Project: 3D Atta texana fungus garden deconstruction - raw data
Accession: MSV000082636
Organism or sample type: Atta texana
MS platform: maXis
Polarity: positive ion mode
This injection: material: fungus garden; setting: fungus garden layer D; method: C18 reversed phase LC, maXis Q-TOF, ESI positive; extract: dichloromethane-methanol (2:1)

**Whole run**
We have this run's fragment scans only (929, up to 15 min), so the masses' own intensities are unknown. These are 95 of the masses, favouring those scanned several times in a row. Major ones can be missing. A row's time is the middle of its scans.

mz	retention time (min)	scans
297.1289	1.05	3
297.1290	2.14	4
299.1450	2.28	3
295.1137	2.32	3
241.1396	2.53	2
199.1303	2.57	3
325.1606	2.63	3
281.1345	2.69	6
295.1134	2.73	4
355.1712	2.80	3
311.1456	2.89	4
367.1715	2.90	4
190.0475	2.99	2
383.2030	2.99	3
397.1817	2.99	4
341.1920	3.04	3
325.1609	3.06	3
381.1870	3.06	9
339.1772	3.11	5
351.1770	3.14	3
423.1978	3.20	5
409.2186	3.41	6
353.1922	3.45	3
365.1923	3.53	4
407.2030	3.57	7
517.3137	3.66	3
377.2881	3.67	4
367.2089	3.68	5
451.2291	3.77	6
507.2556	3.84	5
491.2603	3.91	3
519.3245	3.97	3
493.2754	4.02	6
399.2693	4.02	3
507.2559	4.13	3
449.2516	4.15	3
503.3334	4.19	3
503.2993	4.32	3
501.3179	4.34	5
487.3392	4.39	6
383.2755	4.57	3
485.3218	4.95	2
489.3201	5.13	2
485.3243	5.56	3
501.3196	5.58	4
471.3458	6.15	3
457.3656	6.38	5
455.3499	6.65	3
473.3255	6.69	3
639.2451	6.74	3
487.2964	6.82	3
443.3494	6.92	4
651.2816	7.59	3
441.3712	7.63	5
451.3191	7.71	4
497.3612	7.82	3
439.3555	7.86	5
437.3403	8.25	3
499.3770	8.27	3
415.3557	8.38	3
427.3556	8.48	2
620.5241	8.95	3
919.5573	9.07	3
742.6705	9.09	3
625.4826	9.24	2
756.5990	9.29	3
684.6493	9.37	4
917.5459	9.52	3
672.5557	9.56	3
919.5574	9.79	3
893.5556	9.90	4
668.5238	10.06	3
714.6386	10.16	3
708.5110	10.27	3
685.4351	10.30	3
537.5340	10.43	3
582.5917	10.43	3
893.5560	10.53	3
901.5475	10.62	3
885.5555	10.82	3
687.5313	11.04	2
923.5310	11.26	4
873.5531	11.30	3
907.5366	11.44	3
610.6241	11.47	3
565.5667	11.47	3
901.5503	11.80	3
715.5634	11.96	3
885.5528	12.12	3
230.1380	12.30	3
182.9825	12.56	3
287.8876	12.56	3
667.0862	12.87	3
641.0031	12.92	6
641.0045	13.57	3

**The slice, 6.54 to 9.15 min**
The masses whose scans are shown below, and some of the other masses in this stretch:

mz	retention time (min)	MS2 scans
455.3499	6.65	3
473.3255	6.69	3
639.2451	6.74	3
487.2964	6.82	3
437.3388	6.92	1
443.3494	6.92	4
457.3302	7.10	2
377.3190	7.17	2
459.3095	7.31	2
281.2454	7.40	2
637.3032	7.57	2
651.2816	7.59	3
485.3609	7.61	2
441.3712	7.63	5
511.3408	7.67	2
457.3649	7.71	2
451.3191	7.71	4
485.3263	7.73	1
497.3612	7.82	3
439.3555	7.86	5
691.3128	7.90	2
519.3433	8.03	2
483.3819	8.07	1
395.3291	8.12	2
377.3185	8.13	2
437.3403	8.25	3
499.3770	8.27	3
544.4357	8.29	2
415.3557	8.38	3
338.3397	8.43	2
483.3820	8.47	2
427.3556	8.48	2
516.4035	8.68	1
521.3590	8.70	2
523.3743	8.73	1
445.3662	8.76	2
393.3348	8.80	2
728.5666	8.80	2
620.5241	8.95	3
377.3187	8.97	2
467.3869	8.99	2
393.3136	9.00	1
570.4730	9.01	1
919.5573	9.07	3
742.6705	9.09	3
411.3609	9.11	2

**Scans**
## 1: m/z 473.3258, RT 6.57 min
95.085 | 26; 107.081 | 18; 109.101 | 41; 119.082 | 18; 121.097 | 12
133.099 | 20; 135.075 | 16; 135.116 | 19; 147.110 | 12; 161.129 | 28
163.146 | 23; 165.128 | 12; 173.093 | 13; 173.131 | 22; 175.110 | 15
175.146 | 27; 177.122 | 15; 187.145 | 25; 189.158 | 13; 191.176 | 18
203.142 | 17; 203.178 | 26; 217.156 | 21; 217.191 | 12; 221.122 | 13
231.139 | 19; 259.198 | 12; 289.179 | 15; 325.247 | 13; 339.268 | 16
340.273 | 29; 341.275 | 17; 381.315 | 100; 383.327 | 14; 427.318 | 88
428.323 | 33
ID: Composition C29H45O5+; not identified further.

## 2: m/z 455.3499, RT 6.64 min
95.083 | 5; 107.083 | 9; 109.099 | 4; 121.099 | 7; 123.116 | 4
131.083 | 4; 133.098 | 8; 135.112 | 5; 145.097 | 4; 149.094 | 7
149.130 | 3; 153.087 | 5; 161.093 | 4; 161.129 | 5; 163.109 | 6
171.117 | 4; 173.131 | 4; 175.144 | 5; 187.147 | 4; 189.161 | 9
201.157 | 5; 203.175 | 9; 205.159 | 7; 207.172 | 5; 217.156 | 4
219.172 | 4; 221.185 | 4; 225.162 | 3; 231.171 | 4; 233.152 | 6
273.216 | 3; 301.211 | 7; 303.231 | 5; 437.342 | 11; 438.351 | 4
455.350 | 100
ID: Tentative composition C30H47O3+.

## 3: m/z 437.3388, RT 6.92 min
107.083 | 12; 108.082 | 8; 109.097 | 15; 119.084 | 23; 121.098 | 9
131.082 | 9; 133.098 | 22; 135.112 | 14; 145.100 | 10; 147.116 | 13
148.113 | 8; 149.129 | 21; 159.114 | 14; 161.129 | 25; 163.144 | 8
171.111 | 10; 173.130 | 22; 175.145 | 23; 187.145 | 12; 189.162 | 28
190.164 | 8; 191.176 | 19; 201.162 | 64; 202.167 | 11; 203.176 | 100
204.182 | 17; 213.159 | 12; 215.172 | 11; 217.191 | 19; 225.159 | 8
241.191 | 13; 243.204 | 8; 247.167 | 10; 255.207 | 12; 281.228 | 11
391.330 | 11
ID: Composition C30H45O2+; not identified further. Some main peaks are unassigned, so the spectrum may be mixed.

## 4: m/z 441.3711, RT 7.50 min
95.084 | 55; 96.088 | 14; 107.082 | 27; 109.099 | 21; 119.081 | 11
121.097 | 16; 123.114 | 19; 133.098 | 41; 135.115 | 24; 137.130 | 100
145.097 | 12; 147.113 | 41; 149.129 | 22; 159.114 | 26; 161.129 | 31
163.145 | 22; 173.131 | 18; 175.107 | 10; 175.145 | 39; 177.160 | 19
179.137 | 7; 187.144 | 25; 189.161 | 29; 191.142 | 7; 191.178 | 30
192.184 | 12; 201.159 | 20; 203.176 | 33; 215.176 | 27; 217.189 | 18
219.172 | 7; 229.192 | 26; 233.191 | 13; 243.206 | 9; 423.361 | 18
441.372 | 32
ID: Composition C30H49O2+; not identified further. This scan alone may not settle the call. Some main peaks are unassigned, so the spectrum may be mixed.

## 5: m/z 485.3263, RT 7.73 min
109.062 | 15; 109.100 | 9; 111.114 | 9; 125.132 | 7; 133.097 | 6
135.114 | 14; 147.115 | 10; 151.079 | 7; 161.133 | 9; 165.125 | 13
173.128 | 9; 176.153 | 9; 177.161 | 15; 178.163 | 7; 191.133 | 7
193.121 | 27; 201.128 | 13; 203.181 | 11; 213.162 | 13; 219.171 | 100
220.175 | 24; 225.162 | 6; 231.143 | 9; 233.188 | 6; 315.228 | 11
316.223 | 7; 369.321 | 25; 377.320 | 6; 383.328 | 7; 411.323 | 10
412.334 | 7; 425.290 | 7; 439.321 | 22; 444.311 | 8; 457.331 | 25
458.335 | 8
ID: Precursor loses CO to 457.331, CH2O2 to 439.321. Low-mass fragments fit 161.133 C12H17+, 133.097 C5H13N2O2+. Formula: undetermined. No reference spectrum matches.

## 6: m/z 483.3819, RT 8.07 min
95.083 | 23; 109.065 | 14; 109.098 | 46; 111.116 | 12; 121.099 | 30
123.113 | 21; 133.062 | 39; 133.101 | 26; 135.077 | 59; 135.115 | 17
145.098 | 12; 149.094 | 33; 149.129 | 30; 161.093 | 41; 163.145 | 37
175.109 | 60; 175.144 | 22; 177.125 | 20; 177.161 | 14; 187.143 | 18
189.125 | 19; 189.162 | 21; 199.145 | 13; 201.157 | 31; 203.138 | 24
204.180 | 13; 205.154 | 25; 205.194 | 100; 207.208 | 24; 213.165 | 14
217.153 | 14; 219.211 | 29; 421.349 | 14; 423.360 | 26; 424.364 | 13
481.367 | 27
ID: Tentative composition C32H51O3+. The call may need more than this one scan. Some main peaks are unassigned, so the spectrum may be mixed.

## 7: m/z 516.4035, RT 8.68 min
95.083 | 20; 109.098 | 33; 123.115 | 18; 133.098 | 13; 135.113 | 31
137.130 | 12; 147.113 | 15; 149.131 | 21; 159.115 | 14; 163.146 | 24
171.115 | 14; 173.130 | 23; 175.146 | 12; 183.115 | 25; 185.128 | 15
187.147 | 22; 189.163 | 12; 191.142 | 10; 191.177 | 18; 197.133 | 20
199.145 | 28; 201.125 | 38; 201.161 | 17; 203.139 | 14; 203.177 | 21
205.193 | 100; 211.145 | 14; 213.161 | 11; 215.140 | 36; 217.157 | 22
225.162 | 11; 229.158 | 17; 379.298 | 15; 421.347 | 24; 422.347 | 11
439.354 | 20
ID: Tentative composition C32H54NO4+. This scan alone may not settle the call. Some main peaks are unassigned, so the spectrum may be mixed.

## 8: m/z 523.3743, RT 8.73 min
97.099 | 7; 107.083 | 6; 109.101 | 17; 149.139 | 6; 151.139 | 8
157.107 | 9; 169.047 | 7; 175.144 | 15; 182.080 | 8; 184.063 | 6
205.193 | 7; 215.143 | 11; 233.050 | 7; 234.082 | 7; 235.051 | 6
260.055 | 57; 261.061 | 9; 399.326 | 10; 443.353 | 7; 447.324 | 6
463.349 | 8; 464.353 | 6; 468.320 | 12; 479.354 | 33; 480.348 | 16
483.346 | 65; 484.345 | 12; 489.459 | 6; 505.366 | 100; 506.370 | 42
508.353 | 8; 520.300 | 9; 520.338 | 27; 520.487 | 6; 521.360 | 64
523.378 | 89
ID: Precursor loses H2O to 505.366. Low-mass fragments fit 149.139 C5H17N4O+, 109.101 C8H13+. Formula: undetermined. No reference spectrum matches.

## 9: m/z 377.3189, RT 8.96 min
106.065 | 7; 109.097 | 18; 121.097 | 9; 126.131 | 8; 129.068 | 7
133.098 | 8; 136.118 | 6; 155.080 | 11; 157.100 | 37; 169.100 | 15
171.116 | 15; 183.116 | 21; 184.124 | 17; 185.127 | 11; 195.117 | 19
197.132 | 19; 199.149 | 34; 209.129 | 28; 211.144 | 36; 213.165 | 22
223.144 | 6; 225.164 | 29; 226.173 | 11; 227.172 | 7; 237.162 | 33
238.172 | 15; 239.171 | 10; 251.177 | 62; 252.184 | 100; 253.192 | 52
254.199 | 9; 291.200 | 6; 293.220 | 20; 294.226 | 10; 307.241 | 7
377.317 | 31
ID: Tentative composition C28H41+. This scan alone may not settle the call. Some main peaks are unassigned, so the spectrum may be mixed.

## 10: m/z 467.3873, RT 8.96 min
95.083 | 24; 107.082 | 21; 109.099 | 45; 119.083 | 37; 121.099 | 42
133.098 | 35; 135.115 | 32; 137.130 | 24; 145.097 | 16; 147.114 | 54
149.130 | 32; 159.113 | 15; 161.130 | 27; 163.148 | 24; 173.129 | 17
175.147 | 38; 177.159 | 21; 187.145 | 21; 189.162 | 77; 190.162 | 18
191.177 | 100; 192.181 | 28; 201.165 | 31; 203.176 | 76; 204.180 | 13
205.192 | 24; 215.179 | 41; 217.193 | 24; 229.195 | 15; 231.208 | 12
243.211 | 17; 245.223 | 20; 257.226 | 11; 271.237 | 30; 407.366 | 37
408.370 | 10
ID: Composition C32H51O2+; not identified further. This scan alone may not settle the call. Some main peaks are unassigned, so the spectrum may be mixed.

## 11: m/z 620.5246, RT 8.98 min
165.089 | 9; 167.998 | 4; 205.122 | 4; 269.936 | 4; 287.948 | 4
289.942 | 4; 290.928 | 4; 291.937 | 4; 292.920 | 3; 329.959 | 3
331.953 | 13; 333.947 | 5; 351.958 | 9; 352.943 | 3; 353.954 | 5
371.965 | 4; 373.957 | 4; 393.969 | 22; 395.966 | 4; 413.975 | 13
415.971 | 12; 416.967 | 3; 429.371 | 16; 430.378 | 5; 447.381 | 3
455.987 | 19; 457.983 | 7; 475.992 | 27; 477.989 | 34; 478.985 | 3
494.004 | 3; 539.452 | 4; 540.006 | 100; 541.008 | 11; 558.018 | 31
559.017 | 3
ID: Tentative composition C38H70NO5+. Some main peaks are unassigned, so the spectrum may be mixed.

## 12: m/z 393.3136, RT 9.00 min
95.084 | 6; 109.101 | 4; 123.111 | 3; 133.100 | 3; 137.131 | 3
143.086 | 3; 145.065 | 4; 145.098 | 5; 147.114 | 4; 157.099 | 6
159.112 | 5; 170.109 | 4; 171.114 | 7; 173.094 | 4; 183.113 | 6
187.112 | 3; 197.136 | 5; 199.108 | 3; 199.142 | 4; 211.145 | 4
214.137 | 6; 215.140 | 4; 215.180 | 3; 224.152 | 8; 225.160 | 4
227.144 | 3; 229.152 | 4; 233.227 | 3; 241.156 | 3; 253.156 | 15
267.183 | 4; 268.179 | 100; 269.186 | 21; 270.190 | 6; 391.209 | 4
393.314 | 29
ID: Tentative composition C28H41O+. This scan alone may not settle the call. Some main peaks are unassigned, so the spectrum may be mixed.

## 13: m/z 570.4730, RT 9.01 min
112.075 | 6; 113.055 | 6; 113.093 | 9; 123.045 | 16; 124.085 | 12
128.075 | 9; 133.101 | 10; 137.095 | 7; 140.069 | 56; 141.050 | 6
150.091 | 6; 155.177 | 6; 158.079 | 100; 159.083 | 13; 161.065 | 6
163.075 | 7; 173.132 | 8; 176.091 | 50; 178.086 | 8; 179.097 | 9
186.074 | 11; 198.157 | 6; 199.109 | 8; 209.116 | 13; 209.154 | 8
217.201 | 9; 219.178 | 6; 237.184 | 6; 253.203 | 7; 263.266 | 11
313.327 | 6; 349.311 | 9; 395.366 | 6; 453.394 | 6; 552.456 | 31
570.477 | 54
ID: Low-mass fragments fit 173.132 C13H17+, 133.101 C10H13+. Formula: undetermined. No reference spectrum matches.

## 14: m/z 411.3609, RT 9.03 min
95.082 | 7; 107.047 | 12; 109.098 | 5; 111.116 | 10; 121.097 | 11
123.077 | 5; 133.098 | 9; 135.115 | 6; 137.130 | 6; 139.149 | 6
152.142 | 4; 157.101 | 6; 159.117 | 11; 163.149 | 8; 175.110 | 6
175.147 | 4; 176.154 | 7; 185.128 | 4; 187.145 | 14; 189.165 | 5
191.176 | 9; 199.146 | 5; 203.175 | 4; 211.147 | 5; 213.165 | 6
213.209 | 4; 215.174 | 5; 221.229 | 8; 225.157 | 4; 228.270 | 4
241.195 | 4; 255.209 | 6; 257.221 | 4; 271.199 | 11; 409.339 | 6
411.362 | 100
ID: Tentative composition C29H47O+.

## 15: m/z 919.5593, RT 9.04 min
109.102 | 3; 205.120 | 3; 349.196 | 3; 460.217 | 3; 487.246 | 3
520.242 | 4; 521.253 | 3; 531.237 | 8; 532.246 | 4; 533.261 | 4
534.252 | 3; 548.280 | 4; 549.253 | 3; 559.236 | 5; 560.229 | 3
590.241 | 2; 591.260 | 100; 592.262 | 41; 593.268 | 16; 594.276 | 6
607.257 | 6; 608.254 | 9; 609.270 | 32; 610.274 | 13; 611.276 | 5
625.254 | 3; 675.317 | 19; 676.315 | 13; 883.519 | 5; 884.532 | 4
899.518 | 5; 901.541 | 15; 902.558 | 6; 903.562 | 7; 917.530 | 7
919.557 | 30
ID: Tentative composition C55H75N4O8+. (p = 0.58).
Fragment ions: 919.557: C55H75N4O8+ precursor; 676.315: C41H44N2O7+•; 675.317: C40H43N4O6+; 609.270: C35H37N4O6+; 607.257: C35H35N4O6+; 591.260: C35H35N4O5+; 559.236: C34H31N4O4+; 533.261: C26H37N4O8+

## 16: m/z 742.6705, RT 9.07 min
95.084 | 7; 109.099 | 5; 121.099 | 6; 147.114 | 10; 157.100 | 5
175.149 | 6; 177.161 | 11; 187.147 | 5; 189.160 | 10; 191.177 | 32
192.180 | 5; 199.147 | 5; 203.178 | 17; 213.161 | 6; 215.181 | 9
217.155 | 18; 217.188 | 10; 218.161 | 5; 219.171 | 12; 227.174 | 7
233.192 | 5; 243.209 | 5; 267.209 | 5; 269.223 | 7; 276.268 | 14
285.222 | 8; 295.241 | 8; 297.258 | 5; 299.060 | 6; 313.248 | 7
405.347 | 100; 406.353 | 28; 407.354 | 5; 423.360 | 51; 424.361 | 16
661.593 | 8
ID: Composition C48H88NO4+; not identified further. This scan alone may not settle the call. Some main peaks are unassigned, so the spectrum may be mixed.

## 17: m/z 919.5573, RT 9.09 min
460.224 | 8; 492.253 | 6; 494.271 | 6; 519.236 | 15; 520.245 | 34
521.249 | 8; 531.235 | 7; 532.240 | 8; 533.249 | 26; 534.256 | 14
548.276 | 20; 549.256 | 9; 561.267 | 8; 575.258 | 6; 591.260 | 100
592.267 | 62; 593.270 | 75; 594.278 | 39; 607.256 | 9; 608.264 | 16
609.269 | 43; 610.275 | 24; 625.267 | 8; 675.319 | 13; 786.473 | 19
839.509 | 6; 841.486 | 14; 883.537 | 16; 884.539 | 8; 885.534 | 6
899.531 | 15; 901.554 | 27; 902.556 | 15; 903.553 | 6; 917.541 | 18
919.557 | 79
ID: C55H75N4O8+; most likely C55H74N4O8 as [M+H]+. No structure assigned. (p = 0.76).
Fragment ions: 919.557: C55H75N4O8+ precursor; 902.556: C55H74N4O7+•; 883.537: C55H71N4O6+ loss of 2 H2O; 841.486: C52H65N4O6+; 839.509: C53H67N4O5+; 786.473: C51H64NO6+; 675.319: C40H43N4O6+; 625.267: C35H37N4O7+; 610.275: C35H38N4O6+•; 609.269: C35H37N4O6+; 608.264: C37H38NO7+; 607.256: C35H35N4O6+; 594.278: C32H40N3O8+; 593.270: C32H39N3O8+•; 591.260: C35H35N4O5+; 548.276: C31H38N3O6+; 533.249: C30H35N3O6+•; 531.235: C32H35O7+; 492.253: C33H34NO3+; 460.224: C27H30N3O4+

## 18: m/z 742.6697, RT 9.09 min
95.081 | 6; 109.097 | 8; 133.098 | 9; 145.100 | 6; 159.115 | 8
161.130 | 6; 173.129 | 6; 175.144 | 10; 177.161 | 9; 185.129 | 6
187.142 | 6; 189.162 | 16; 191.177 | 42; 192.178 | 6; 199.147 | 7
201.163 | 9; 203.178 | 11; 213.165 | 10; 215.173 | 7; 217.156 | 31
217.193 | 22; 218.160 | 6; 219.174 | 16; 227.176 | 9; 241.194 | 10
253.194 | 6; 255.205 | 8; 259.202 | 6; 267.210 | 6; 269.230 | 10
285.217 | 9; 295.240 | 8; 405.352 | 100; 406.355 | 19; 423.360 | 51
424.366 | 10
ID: Composition C48H88NO4+; not identified further. This scan alone may not settle the call.

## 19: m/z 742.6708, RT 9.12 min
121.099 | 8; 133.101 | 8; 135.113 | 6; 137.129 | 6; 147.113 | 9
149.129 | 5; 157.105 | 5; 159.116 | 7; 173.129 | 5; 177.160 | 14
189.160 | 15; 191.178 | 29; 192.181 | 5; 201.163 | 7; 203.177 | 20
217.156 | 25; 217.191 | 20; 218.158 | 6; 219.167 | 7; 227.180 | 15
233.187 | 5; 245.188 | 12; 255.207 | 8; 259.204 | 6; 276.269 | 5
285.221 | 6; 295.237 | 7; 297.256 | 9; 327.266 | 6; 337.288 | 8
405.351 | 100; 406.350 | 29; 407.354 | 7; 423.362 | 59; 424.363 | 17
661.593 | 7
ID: Composition C48H88NO4+; not identified further. This scan alone may not settle the call.

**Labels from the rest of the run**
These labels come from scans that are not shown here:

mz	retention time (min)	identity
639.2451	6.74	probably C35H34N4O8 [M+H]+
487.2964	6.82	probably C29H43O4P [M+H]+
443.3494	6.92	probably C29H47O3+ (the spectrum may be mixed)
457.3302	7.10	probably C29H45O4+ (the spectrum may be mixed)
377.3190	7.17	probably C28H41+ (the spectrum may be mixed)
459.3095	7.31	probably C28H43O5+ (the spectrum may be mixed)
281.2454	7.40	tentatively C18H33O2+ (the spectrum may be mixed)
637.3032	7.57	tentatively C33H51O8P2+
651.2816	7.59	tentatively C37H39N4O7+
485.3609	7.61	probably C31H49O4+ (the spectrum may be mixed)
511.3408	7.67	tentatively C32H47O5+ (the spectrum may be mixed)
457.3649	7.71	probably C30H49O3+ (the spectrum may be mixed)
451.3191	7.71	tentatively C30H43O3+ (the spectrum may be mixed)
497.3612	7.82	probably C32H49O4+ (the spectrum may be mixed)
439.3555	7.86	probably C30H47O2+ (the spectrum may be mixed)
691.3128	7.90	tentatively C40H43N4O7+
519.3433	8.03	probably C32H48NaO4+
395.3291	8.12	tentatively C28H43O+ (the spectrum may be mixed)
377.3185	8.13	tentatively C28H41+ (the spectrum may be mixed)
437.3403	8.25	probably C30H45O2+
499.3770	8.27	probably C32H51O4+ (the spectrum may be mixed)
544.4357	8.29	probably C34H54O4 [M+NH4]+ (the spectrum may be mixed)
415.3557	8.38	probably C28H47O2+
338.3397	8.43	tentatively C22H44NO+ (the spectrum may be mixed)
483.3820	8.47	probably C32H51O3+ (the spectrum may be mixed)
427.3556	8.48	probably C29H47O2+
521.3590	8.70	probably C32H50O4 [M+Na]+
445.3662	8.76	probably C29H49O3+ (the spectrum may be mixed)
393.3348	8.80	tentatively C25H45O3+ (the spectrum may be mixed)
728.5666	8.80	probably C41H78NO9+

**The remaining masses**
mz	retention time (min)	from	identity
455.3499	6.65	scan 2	tentatively C30H47O3+
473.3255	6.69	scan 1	probably C29H45O5+
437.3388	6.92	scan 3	probably C30H45O2+ (the spectrum may be mixed)
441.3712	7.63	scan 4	probably C30H49O2+ (the spectrum may be mixed)
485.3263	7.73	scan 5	unknown
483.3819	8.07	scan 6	tentatively C32H51O3+ (the spectrum may be mixed)
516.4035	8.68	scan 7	tentatively C32H54NO4+ (the spectrum may be mixed)
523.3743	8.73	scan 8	unknown
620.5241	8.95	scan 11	tentatively C38H70NO5+ (the spectrum may be mixed)
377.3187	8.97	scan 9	tentatively C28H41+ (the spectrum may be mixed)
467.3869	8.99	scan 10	probably C32H51O2+ (the spectrum may be mixed)
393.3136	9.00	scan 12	tentatively C28H41O+ (the spectrum may be mixed)
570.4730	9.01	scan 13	unknown
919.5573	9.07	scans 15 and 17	probably C55H74N4O8 [M+H]+
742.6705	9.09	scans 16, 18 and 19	probably C48H88NO4+ (the spectrum may be mixed)
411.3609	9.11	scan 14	tentatively C29H47O+